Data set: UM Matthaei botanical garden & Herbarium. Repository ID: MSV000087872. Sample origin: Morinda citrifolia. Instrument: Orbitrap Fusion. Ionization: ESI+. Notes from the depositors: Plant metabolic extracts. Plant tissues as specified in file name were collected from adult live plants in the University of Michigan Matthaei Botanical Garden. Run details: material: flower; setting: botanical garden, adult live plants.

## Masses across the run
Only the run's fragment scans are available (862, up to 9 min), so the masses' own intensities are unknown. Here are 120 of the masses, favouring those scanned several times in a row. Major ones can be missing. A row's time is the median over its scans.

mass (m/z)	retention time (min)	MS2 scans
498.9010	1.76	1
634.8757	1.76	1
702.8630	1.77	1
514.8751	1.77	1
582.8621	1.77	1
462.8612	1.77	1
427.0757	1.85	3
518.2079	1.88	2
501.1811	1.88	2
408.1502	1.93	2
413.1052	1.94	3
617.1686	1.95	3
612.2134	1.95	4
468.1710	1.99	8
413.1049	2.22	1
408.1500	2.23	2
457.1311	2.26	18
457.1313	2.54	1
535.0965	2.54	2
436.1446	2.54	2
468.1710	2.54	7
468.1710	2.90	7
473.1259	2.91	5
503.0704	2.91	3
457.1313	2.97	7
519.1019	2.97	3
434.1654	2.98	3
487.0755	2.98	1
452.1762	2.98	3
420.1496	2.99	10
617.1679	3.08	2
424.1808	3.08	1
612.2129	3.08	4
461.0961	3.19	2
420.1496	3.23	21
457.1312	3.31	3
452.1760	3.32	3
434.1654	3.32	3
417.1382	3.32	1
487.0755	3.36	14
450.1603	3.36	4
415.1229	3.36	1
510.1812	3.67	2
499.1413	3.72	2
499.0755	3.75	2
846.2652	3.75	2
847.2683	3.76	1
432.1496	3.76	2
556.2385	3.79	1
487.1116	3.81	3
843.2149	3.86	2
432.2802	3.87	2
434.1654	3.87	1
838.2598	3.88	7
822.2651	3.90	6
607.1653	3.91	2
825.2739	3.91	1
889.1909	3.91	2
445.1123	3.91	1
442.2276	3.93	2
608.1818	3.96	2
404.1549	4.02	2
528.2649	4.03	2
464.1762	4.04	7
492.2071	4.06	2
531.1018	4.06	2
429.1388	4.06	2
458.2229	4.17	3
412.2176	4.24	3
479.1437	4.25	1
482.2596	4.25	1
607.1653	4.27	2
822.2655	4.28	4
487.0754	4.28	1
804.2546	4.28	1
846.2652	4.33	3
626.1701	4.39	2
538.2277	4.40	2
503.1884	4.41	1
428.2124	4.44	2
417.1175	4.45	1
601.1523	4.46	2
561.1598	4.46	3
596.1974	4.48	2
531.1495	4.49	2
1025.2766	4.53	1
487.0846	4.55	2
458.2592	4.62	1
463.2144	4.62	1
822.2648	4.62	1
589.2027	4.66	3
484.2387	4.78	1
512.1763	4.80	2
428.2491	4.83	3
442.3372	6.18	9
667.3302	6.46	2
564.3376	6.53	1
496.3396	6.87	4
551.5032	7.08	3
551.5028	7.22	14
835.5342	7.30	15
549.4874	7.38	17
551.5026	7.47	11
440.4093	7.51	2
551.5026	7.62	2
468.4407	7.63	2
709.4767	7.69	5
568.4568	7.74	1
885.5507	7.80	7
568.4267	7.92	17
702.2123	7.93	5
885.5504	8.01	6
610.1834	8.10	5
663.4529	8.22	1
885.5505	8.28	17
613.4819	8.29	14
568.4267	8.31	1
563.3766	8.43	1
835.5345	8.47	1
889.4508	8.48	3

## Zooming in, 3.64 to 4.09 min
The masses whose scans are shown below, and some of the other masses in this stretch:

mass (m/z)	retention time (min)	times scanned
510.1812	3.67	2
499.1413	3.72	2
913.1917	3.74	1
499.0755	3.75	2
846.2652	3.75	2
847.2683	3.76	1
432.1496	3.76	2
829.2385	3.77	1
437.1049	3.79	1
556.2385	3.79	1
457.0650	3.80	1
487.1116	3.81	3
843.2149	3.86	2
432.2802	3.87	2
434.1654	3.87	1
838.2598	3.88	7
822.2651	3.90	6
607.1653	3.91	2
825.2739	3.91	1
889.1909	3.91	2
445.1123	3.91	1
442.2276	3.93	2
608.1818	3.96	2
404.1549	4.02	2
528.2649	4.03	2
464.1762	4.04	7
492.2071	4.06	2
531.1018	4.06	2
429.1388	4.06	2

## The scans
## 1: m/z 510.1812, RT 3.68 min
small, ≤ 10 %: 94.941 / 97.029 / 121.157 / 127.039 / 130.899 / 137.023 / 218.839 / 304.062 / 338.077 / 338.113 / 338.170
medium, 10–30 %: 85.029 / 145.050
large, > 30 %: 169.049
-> Likely formula C20H28O14 ([M+NH4]+, ion C20H32NO14+).
Peaks: 85.029 C4H5O2+; 97.029 C5H5O2+; 127.039 C6H7O3+; 137.023 C7H5O3+; 145.050 C6H9O4+; 169.049 C8H9O4+

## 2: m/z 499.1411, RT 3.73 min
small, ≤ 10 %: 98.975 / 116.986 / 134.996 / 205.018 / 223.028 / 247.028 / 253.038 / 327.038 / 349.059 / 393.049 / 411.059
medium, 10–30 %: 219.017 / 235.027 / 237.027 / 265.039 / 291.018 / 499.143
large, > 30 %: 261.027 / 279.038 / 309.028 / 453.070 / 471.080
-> Ion formula probably C20H28NaO13+. This scan alone may not settle the call. Much of the strong signal is not assigned to this ion.

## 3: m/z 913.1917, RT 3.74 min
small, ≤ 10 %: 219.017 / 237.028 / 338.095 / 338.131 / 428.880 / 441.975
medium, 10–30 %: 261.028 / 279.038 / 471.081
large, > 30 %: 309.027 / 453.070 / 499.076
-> Ion formula probably C42H39O23+. The selected precursor is its M+2 isotope peak.

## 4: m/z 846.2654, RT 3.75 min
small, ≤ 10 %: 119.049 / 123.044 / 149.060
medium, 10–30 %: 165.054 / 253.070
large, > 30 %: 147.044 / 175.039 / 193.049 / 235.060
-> Tentatively CC(=O)OCC1=CC(O)C2C(C(=O)OC3C(OC4OC=C5C(=O)OC6C=C(COC(C)=O)C4C56)OC(CO)C(O)C3O)=COC(OC3OC(CO)C(O)C(O)C3O)C12 or a related isomer (C36H44O22, [M+NH4]+). Likely class: Organooxygen compounds.
Peaks: 119.049 C8H7O+; 147.044 C9H7O2+; 165.054 C9H9O3+; 175.039 C10H7O3+; 193.049 C10H9O4+; 235.060 C12H11O5+; 253.070 C12H13O6+
Candidates for C36H44O22 [M+NH4]+, with the chance of each: 39% CC(=O)OCC1=CC(O)C2C(C(=O)OC3C(OC4OC=C5C(=O)OC6C=C(COC(C)=O)C4C56)OC(CO)C(O)C3O)=COC(OC3OC(CO)C(O)C(O)C3O)C12; 18% CC(=O)OCC1=CC(O)C2C(C(=O)OCC3OC(OC4OC=C5C(=O)OC6C=C(COC(C)=O)C4C56)C(O)C(O)C3O)=COC(OC3OC(CO)C(O)C(O)C3O)C12; 43% other

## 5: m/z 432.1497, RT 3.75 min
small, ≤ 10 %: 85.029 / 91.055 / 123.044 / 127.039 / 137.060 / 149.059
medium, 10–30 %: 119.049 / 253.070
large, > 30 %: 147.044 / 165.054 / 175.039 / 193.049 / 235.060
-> Tentatively asperuloside, CC(=O)OCC1=CC2OC(=O)C3=COC(OC4OC(CO)C(O)C(O)C4O)C1C32 or a related isomer (C18H22O11, [M+NH4]+).
Peaks: 119.049 C8H7O+; 147.044 C9H7O2+; 149.059 C9H9O2+; 165.054 C9H9O3+; 175.039 C10H7O3+; 193.049 C10H9O4+; 235.060 C12H11O5+ (C6H15NO6 lost); 253.070 C12H13O6+ (C6H13NO5 lost)

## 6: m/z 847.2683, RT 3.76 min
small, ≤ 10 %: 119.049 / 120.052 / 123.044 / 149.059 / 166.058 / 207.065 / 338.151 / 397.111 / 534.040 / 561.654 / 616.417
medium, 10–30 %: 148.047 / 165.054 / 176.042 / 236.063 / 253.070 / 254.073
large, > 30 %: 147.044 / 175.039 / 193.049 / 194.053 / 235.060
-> Likely formula C36H44O22 ([M+NH4]+, ion C36H48NO22+). Likely class: Organooxygen compounds. The selected precursor is its M+1 isotope peak.

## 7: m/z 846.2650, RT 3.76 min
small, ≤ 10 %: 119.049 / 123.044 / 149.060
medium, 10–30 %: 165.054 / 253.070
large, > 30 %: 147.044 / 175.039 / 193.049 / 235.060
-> Comes out with scan 5, and the two masses fit one molecule, C18H22O11, as [M+NH4]+ there and [2M+NH4]+ here. Going by this scan only: Tentatively CC(=O)OCC1=CC(O)C2C(C(=O)OC3C(OC4OC=C5C(=O)OC6C=C(COC(C)=O)C4C56)OC(CO)C(O)C3O)=COC(OC3OC(CO)C(O)C(O)C3O)C12 or a related isomer (C36H44O22, [M+NH4]+). Likely class: Organooxygen compounds.
Peaks: 119.049 C8H7O+; 147.044 C9H7O2+; 165.054 C9H9O3+; 175.039 C10H7O3+; 193.049 C10H9O4+; 235.060 C12H11O5+; 253.070 C12H13O6+
Candidates for C36H44O22 [M+NH4]+, with the chance of each: 39% CC(=O)OCC1=CC(O)C2C(C(=O)OC3C(OC4OC=C5C(=O)OC6C=C(COC(C)=O)C4C56)OC(CO)C(O)C3O)=COC(OC3OC(CO)C(O)C(O)C3O)C12; 18% CC(=O)OCC1=CC(O)C2C(C(=O)OCC3OC(OC4OC=C5C(=O)OC6C=C(COC(C)=O)C4C56)C(O)C(O)C3O)=COC(OC3OC(CO)C(O)C(O)C3O)C12; 43% other

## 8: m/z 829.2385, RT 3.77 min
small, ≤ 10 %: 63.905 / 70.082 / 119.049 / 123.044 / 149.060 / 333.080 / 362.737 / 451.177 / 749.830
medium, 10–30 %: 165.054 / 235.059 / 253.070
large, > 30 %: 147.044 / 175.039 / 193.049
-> Comes out with scan 4, and together they fit one molecule, C36H44O22, as [M+NH4]+ there and [M+H]+ here. The ion is then C36H45O22+.
Peaks: 119.049 C8H7O+; 147.044 C9H7O2+; 149.060 C9H9O2+; 165.054 C9H9O3+; 175.039 C10H7O3+; 193.049 C10H9O4+; 235.059 C12H11O5+; 253.070 C12H13O6+

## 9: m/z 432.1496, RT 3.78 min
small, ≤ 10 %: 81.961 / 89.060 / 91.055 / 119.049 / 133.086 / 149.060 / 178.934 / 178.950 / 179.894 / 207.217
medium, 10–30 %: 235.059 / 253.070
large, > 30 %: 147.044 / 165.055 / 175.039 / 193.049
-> Tentatively asperuloside, CC(=O)OCC1=CC2OC(=O)C3=COC(OC4OC(CO)C(O)C(O)C4O)C1C32 or a related isomer (C18H22O11, [M+NH4]+).
Peaks: 89.060 C4H9O2+; 119.049 C8H7O+; 147.044 C9H7O2+; 149.060 C9H9O2+; 165.055 C9H9O3+; 175.039 C10H7O3+; 193.049 C10H9O4+; 235.059 C12H11O5+ (C6H15NO6 lost); 253.070 C12H13O6+ (C6H13NO5 lost)

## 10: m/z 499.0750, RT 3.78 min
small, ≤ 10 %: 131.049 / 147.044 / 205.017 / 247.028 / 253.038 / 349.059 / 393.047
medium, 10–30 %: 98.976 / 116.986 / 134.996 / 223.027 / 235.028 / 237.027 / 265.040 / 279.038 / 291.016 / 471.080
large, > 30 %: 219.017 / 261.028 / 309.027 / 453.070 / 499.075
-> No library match. No confident formula. Neutral losses: CO to 471.080, CH2O2 to 453.070.

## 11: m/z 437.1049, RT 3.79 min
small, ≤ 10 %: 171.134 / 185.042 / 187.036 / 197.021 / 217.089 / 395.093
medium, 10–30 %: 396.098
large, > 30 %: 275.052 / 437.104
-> Comes out with scan 5, and the two masses fit one molecule, C18H22O11, as [M+NH4]+ there and [M+Na]+ here. [M+Na]+ of C18H22O11; probably asperuloside, CC(=O)OCC1=CC2OC(=O)C3=COC(OC4OC(CO)C(O)C(O)C4O)C1C32 or a near isomer.
Peaks: 185.042 C6H10NaO5+; 187.036 C9H8NaO3+; 197.021 C10H6NaO3+; 275.052 C12H12NaO6+ (C6H10O5 lost); 395.093 C16H20NaO10+ (C2H2O lost); 437.104 C18H22NaO11+ precursor

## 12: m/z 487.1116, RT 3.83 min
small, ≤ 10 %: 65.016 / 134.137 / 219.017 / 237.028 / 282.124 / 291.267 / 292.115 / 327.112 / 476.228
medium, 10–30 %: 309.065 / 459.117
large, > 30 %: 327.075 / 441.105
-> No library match. Ranked ion formulas (unconfirmed): C20H24ClN2O10+ 0.11. Neutral losses: CO to 459.117, CH2O2 to 441.105.

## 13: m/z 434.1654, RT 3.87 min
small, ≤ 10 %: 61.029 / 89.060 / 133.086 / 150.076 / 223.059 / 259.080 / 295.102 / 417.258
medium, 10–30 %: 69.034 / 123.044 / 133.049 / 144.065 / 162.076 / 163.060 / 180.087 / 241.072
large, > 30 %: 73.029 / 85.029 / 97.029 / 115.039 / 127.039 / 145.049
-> Likely formula C18H24O11 ([M+NH4]+, ion C18H28NO11+). Likely class: Organooxygen compounds.
Peaks: 61.029 C2H5O2+; 69.034 C4H5O+; 73.029 C3H5O2+; 85.029 C4H5O2+; 89.060 C4H9O2+; 97.029 C5H5O2+; 115.039 C5H7O3+; 123.044 C7H7O2+; 127.039 C6H7O3+; 133.049 C5H9O4+; 133.086 C6H13O3+; 145.049 C6H9O4+; 150.076 C5H12NO4+; 162.076 C6H12NO4+; 163.060 C6H11O5+; 180.087 C6H14NO5+; 223.059 C11H11O5+; 259.080 C11H15O7+ (C7H13NO4 lost); 295.102 C11H19O9+ (C7H9NO2 lost)
Candidates for C18H24O11 [M+NH4]+, with the chance of each: 49% O=C(OC1OC(COC2OCC(O)C(O)C2O)C(O)C(O)C1O)c1ccccc1; 7% Paeonicluside, O=Cc1ccccc1OC1OC(COC2OCC(O)C(O)C2O)C(O)C(O)C1O; 44% other

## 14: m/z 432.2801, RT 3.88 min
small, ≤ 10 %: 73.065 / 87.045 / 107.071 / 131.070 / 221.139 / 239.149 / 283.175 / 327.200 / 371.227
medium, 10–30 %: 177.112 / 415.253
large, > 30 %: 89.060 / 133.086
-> [M+NH4]+ of C18H38O10, probably Nonaethylene glycol, OCCOCCOCCOCCOCCOCCOCCOCCOCCO.
Peaks: 87.045 C4H7O2+; 89.060 C4H9O2+ (piece *CCOCCO); 133.086 C6H13O3+ (piece *CCOCCOCCO); 177.112 C8H17O4+ (piece *CCOCCOCCOCCO); 221.139 C10H21O5+ (piece *CCOCCOCCOCCOCCO); 415.253 C18H39O10+ (NH3 lost)
Candidates for C18H38O10 [M+NH4]+, with the chance of each: 88% Nonaethylene glycol, OCCOCCOCCOCCOCCOCCOCCOCCOCCO; 12% other

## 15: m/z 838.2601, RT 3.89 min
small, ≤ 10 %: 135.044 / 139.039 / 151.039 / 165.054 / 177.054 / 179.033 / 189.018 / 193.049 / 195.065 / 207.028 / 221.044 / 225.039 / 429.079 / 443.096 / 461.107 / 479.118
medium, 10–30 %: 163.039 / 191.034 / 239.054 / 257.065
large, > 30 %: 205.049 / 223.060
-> Likely formula C34H44O23 ([M+NH4]+, ion C34H48NO23+).
Peaks: 163.039 C9H7O3+; 165.054 C9H9O3+; 177.054 C10H9O3+; 191.034 C10H7O4+; 193.049 C10H9O4+; 205.049 C11H9O4+; 207.028 C10H7O5+; 221.044 C11H9O5+; 223.060 C11H11O5+; 239.054 C11H11O6+; 257.065 C11H13O7+; 461.107 C22H21O11+
Candidates for C34H44O23 [M+NH4]+, with the chance of each: 24% COC(=O)C1=COC(OC2OC(CO)C(O)C(O)C2O)C2C(=COC(O)C3(O)C4OC4C4C(C(=O)OC)=COC(OC5OC(CO)C(O)C(O)C5O)C43)C3OC3C12; 76% other

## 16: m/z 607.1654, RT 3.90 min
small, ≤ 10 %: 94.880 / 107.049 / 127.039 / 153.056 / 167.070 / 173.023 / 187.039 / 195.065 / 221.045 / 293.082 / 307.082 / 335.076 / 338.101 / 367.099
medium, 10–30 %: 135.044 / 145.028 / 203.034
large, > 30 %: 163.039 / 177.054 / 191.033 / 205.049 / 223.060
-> Composition C28H31O15+; not identified further.
Peaks: 135.044 C8H7O2+; 145.028 C9H5O2+; 163.039 C9H7O3+; 167.070 C9H11O3+; 177.054 C10H9O3+; 191.033 C10H7O4+; 195.065 C10H11O4+; 203.034 C11H7O4+; 205.049 C11H9O4+; 223.060 C11H11O5+

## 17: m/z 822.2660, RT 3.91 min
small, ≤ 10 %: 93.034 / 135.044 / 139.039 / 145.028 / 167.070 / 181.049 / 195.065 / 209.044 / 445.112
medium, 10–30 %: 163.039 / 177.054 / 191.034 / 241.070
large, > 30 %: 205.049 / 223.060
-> Likely formula C34H44O22 ([M+NH4]+, ion C34H48NO22+).
Peaks: 135.044 C8H7O2+; 163.039 C9H7O3+; 177.054 C10H9O3+; 191.034 C10H7O4+; 195.065 C10H11O4+; 205.049 C11H9O4+; 209.044 C10H9O5+; 223.060 C11H11O5+; 241.070 C11H13O6+

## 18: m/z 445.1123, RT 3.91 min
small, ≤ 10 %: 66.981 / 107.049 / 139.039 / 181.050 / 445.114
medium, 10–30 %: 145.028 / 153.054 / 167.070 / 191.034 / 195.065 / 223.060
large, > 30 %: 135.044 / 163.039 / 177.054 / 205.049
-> Composition C22H21O10+; not identified further.
Peaks: 135.044 C8H7O2+; 145.028 C9H5O2+; 153.054 C8H9O3+; 163.039 C9H7O3+; 167.070 C9H11O3+; 177.054 C10H9O3+; 181.050 C9H9O4+; 191.034 C10H7O4+; 195.065 C10H11O4+; 205.049 C11H9O4+; 223.060 C11H11O5+; 445.114 C22H21O10+ precursor

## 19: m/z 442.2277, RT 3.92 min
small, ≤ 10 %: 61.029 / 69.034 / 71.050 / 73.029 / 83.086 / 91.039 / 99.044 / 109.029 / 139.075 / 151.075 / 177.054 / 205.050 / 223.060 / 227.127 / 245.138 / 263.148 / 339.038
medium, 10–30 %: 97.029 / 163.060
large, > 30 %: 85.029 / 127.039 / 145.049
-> Likely formula C18H32O11 ([M+NH4]+, ion C18H36NO11+). Likely class: Fatty Acyls.
Peaks: 71.050 C4H7O+; 83.086 C6H11+; 85.029 C4H5O2+; 91.039 C3H7O3+; 97.029 C5H5O2+; 109.029 C6H5O2+; 127.039 C6H7O3+; 139.075 C8H11O2+; 145.049 C6H9O4+; 163.060 C6H11O5+; 177.054 C10H9O3+; 205.050 C11H9O4+; 263.148 C12H23O6+ (C6H13NO5 lost)

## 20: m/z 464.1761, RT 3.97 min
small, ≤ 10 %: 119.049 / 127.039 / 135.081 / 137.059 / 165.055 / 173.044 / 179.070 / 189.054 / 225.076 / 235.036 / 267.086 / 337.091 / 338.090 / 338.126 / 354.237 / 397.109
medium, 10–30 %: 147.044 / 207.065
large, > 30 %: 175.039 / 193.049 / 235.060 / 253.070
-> [M+NH4]+ of C19H26O12; probably Daphylloside, COC(=O)C1=COC(OC2OC(CO)C(O)C(O)C2O)C2C(COC(C)=O)=CC(O)C12 or a near isomer. Likely class: Prenol lipids.
Peaks: 135.081 C9H11O+; 147.044 C9H7O2+; 165.055 C9H9O3+; 175.039 C10H7O3+; 193.049 C10H9O4+; 207.065 C11H11O4+; 225.076 C11H13O5+; 235.060 C12H11O5+; 253.070 C12H13O6+; 267.086 C13H15O6+ (C6H15NO6 lost); 337.091 C16H17O8+
Candidates for C19H26O12 [M+NH4]+, with the chance of each: 29% Daphylloside, COC(=O)C1=COC(OC2OC(CO)C(O)C(O)C2O)C2C(COC(C)=O)=CC(O)C12; 14% COC1OC(OC2OC(CO)C(O)C(O)C2O)C2C(COC(C)=O)=CC3OC(=O)C1C32; 57% other

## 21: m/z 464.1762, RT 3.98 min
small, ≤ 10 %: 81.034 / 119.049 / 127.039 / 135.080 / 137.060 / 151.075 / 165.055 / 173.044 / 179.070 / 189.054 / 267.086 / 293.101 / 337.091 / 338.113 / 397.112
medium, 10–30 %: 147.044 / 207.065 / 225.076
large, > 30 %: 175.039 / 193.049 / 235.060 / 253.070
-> [M+NH4]+ of C19H26O12; probably Daphylloside, COC(=O)C1=COC(OC2OC(CO)C(O)C(O)C2O)C2C(COC(C)=O)=CC(O)C12 or a near isomer. Likely class: Prenol lipids.
Peaks: 135.080 C9H11O+; 147.044 C9H7O2+; 165.055 C9H9O3+; 175.039 C10H7O3+; 193.049 C10H9O4+; 207.065 C11H11O4+; 225.076 C11H13O5+; 235.060 C12H11O5+; 253.070 C12H13O6+; 267.086 C13H15O6+ (C6H15NO6 lost)
Candidates for C19H26O12 [M+NH4]+, with the chance of each: 29% Daphylloside, COC(=O)C1=COC(OC2OC(CO)C(O)C(O)C2O)C2C(COC(C)=O)=CC(O)C12; 14% COC1OC(OC2OC(CO)C(O)C(O)C2O)C2C(COC(C)=O)=CC3OC(=O)C1C32; 57% other

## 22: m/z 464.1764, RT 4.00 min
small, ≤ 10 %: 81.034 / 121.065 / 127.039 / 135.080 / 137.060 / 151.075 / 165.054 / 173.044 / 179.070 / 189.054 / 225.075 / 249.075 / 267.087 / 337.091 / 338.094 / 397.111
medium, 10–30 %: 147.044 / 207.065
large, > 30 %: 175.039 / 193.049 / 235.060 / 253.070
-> [M+NH4]+ of C19H26O12; probably Daphylloside, COC(=O)C1=COC(OC2OC(CO)C(O)C(O)C2O)C2C(COC(C)=O)=CC(O)C12 or a near isomer. Likely class: Prenol lipids.
Peaks: 127.039 C6H7O3+; 135.080 C9H11O+; 147.044 C9H7O2+; 165.054 C9H9O3+; 173.044 C7H9O5+; 175.039 C10H7O3+; 193.049 C10H9O4+; 207.065 C11H11O4+; 225.075 C11H13O5+; 235.060 C12H11O5+; 253.070 C12H13O6+; 267.087 C13H15O6+ (C6H15NO6 lost)
Candidates for C19H26O12 [M+NH4]+, with the chance of each: 29% Daphylloside, COC(=O)C1=COC(OC2OC(CO)C(O)C(O)C2O)C2C(COC(C)=O)=CC(O)C12; 14% COC1OC(OC2OC(CO)C(O)C(O)C2O)C2C(COC(C)=O)=CC3OC(=O)C1C32; 57% other

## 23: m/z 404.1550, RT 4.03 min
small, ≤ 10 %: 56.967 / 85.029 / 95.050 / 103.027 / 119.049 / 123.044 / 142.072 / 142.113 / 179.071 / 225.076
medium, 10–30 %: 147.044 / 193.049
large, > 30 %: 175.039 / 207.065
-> Likely formula C17H22O10 ([M+NH4]+, ion C17H26NO10+). Likely class: Organooxygen compounds.
Peaks: 119.049 C8H7O+; 123.044 C7H7O2+; 147.044 C9H7O2+; 175.039 C10H7O3+; 193.049 C10H9O4+; 207.065 C11H11O4+ (C6H15NO6 lost); 225.076 C11H13O5+ (C6H13NO5 lost)
Candidates for C17H22O10 [M+NH4]+, with the chance of each: 44% Sinapic acid O-glucoside, COc1cc(C=CC(=O)O)cc(OC)c1OC1OC(CO)C(O)C(O)C1O; 40% Sinapoylhexoside, COc1cc(C=CC(=O)OC2OC(CO)C(O)C(O)C2O)cc(OC)c1O; 16% other

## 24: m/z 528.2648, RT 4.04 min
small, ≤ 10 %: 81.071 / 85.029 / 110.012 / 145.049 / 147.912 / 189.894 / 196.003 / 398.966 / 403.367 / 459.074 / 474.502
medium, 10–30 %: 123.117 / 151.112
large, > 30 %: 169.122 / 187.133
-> Likely formula C22H38O13 ([M+NH4]+, ion C22H42NO13+).
Peaks: 81.071 C6H9+; 85.029 C4H5O2+; 123.117 C9H15+; 145.049 C6H9O4+; 151.112 C10H15O+; 169.122 C10H17O2+; 187.133 C10H19O3+

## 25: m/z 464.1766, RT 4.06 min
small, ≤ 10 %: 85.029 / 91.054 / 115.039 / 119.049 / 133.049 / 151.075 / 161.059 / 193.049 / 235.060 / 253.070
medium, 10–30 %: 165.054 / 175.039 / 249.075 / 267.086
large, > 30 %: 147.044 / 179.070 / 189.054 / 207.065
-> Likely formula C19H26O12 ([M+NH4]+, ion C19H30NO12+). Likely class: Prenol lipids.
Peaks: 147.044 C9H7O2+; 165.054 C9H9O3+; 175.039 C10H7O3+; 179.070 C10H11O3+; 189.054 C11H9O3+; 193.049 C10H9O4+; 207.065 C11H11O4+; 235.060 C12H11O5+; 249.075 C13H13O5+; 253.070 C12H13O6+; 267.086 C13H15O6+ (C6H15NO6 lost)
Candidates for C19H26O12 [M+NH4]+, with the chance of each: 34% Daphylloside, COC(=O)C1=COC(OC2OC(CO)C(O)C(O)C2O)C2C(COC(C)=O)=CC(O)C12; 66% other

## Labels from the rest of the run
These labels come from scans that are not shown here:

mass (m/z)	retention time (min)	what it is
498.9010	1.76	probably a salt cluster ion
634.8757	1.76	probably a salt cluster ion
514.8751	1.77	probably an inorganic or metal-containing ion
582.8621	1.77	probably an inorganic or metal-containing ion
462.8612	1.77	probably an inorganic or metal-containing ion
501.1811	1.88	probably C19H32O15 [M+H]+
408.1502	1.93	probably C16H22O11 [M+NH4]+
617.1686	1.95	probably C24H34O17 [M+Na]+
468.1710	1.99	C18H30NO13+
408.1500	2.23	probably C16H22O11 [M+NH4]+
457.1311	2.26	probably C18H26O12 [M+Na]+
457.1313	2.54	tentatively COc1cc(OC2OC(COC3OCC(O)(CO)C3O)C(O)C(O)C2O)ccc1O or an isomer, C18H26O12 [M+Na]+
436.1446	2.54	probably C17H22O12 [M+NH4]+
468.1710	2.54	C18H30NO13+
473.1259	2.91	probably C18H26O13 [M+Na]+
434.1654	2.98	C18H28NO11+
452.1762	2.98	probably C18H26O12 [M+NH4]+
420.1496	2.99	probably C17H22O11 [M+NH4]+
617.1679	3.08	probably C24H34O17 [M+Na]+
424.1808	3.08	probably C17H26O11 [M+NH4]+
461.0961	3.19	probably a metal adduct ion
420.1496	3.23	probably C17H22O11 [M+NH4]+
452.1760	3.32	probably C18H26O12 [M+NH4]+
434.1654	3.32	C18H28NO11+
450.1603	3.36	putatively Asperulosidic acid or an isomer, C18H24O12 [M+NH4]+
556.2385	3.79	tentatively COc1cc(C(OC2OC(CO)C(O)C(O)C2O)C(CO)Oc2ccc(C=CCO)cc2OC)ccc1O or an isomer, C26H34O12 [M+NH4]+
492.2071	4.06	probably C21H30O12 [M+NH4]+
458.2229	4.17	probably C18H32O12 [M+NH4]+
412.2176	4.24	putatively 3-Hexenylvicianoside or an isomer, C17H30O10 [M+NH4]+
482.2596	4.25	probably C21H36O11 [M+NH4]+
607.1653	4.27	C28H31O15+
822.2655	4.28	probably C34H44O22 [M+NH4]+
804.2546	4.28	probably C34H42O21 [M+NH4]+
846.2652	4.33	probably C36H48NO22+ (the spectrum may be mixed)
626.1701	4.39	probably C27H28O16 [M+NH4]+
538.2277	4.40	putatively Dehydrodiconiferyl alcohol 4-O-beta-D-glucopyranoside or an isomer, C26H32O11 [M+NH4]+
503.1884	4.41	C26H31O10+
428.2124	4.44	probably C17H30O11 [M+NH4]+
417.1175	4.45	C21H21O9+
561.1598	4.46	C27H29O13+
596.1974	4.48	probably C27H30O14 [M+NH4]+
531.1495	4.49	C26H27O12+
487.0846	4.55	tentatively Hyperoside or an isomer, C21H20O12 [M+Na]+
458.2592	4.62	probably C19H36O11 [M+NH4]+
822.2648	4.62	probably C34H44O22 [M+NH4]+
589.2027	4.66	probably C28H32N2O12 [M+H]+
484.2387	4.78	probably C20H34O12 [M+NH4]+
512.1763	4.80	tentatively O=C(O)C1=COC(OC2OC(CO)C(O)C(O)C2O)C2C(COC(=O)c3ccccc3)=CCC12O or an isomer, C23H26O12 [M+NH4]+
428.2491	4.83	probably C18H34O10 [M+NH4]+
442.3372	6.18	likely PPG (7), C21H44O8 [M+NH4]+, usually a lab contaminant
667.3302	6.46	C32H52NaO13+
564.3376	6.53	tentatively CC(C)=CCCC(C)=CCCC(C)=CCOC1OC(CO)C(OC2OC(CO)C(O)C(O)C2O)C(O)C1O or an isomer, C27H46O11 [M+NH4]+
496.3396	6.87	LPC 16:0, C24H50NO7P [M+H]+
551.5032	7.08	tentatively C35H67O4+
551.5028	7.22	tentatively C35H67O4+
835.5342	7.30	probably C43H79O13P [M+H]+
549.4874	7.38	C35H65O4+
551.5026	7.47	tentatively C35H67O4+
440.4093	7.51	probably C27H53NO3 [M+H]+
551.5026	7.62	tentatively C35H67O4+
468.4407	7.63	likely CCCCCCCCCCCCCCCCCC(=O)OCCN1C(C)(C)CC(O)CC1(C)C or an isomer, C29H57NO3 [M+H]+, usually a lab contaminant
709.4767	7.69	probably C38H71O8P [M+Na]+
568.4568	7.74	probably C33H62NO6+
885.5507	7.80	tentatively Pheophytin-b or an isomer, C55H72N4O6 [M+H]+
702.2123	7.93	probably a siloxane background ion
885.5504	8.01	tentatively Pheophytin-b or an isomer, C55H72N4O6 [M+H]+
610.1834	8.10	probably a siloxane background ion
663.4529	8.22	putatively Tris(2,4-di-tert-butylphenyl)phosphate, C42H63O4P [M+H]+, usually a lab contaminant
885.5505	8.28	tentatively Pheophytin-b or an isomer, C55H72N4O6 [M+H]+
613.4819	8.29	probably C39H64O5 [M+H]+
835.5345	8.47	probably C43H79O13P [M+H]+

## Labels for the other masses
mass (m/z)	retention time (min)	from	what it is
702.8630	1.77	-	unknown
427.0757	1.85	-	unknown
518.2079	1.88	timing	probably [M+NH4]+ of the molecule that gives 501.1811 (C19H32O15)
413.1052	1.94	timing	probably [M+Na]+ of the molecule that gives 408.1502 (C16H22O11)
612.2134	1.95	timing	probably [M+NH4]+ of the molecule that gives 617.1686 (C24H34O17)
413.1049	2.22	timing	probably [M+Na]+ of the molecule that gives 408.1500 (C16H22O11)
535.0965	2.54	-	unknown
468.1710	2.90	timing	probably [M+NH4]+ of the molecule that gives 473.1259 (C18H26O13)
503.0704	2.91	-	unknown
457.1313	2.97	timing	probably [M+Na]+ of the molecule that gives 452.1762 (C18H26O12)
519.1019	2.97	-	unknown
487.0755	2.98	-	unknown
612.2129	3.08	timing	probably [M+NH4]+ of the molecule that gives 617.1679 (C24H34O17)
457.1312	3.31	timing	probably [M+Na]+ of the molecule that gives 452.1760 (C18H26O12)
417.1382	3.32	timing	probably [M+H-H2O]+ of the molecule that gives 452.1760 (C18H26O12)
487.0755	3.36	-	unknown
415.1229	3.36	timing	probably [M+H-H2O]+ of the molecule that gives 450.1603 (putatively Asperulosidic acid or an isomer)
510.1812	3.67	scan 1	probably C20H28O14 [M+NH4]+
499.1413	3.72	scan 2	tentatively C20H28NaO13+ (the spectrum may be mixed)
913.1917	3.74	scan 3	perhaps an isotope peak of C42H39O23+
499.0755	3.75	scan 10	unknown
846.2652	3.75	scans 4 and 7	tentatively CC(=O)OCC1=CC(O)C2C(C(=O)OC3C(OC4OC=C5C(=O)OC6C=C(COC(C)=O)C4C56)OC(CO)C(O)C3O)=COC(OC3OC(CO)C(O)C(O)C3O)C12 or an isomer, C36H44O22 [M+NH4]+
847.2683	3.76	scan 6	perhaps an isotope peak of C36H48NO22+
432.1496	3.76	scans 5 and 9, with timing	probably [M+NH4]+ of the molecule that gives 437.1049 (likely asperuloside or an isomer)
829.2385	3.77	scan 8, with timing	probably [M+H]+ of the molecule that gives 846.2652 (C36H44O22)
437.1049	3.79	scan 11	likely asperuloside or an isomer, C18H22O11 [M+Na]+
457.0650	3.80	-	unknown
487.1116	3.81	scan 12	unknown
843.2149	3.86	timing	probably [M+Na]+ of the molecule that gives 838.2598 (C34H44O23)
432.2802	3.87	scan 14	likely Nonaethylene glycol, C18H38O10 [M+NH4]+, usually a lab contaminant
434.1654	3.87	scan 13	probably C18H24O11 [M+NH4]+
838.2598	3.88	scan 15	probably C34H44O23 [M+NH4]+
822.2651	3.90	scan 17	probably C34H44O22 [M+NH4]+
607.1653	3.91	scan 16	C28H31O15+
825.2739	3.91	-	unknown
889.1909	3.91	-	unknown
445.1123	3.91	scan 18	C22H21O10+
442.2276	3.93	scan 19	probably C18H32O11 [M+NH4]+
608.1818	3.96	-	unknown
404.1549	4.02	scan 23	probably C17H22O10 [M+NH4]+
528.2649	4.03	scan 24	probably C22H38O13 [M+NH4]+
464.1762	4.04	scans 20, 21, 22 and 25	likely Daphylloside or an isomer, C19H26O12 [M+NH4]+
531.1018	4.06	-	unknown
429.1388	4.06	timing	probably [M+H-H2O]+ of the molecule that gives 464.1762 (likely Daphylloside or an isomer)
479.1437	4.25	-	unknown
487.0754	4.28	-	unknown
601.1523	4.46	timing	probably [M+Na]+ of the molecule that gives 596.1974 (C27H30O14)
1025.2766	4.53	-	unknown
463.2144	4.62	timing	probably [M+Na]+ of the molecule that gives 458.2592 (C19H36O11)
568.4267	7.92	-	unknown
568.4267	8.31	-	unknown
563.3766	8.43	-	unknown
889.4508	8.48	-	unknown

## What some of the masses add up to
- At 1.88 min, 2 masses probably come from one molecule, C19H32O15: 501.1811 [M+H]+ and 518.2079 [M+NH4]+.
- At 1.93 min, 2 masses probably come from one molecule, C16H22O11: 408.1502 [M+NH4]+ and 413.1052 [M+Na]+.
- At 1.95 min, 2 masses probably come from one molecule, C24H34O17: 617.1686 [M+Na]+ and 612.2134 [M+NH4]+.
- At 2.23 min, 2 masses probably come from one molecule, C16H22O11: 408.1500 [M+NH4]+ and 413.1049 [M+Na]+.
- At 2.91 min, 2 masses probably come from one molecule, C18H26O13: 473.1259 [M+Na]+ and 468.1710 [M+NH4]+.
- At 2.98 min, 2 masses probably come from one molecule, C18H26O12: 452.1762 [M+NH4]+ and 457.1313 [M+Na]+.
- At 3.08 min, 2 masses probably come from one molecule, C24H34O17: 617.1679 [M+Na]+ and 612.2129 [M+NH4]+.
- At 3.32 min, 3 masses probably come from one molecule, C18H26O12: 452.1760 [M+NH4]+, 457.1312 [M+Na]+ and 417.1382 [M+H-H2O]+.
- At 3.36 min, 2 masses probably come from one molecule, putatively Asperulosidic acid or an isomer (C18H24O12): 450.1603 [M+NH4]+ and 415.1229 [M+H-H2O]+.
- At 3.75 min, 2 masses probably come from one molecule, tentatively CC(=O)OCC1=CC(O)C2C(C(=O)OC3C(OC4OC=C5C(=O)OC6C=C(COC(C)=O)C4C56)OC(CO)C(O)C3O)=COC(OC3OC(CO)C(O)C(O)C3O)C12 or an isomer (C36H44O22): 846.2652 [M+NH4]+ and 829.2385 [M+H]+.
- At 3.79 min, 2 masses probably come from one molecule, likely asperuloside or an isomer (C18H22O11): 437.1049 [M+Na]+ and 432.1496 [M+NH4]+.
- At 3.88 min, 2 masses probably come from one molecule, C34H44O23: 838.2598 [M+NH4]+ and 843.2149 [M+Na]+.
- At 4.04 min, 2 masses probably come from one molecule, likely Daphylloside or an isomer (C19H26O12): 464.1762 [M+NH4]+ and 429.1388 [M+H-H2O]+.
- At 4.48 min, 2 masses probably come from one molecule, C27H30O14: 596.1974 [M+NH4]+ and 601.1523 [M+Na]+.
- At 4.62 min, 2 masses probably come from one molecule, C19H36O11: 458.2592 [M+NH4]+ and 463.2144 [M+Na]+.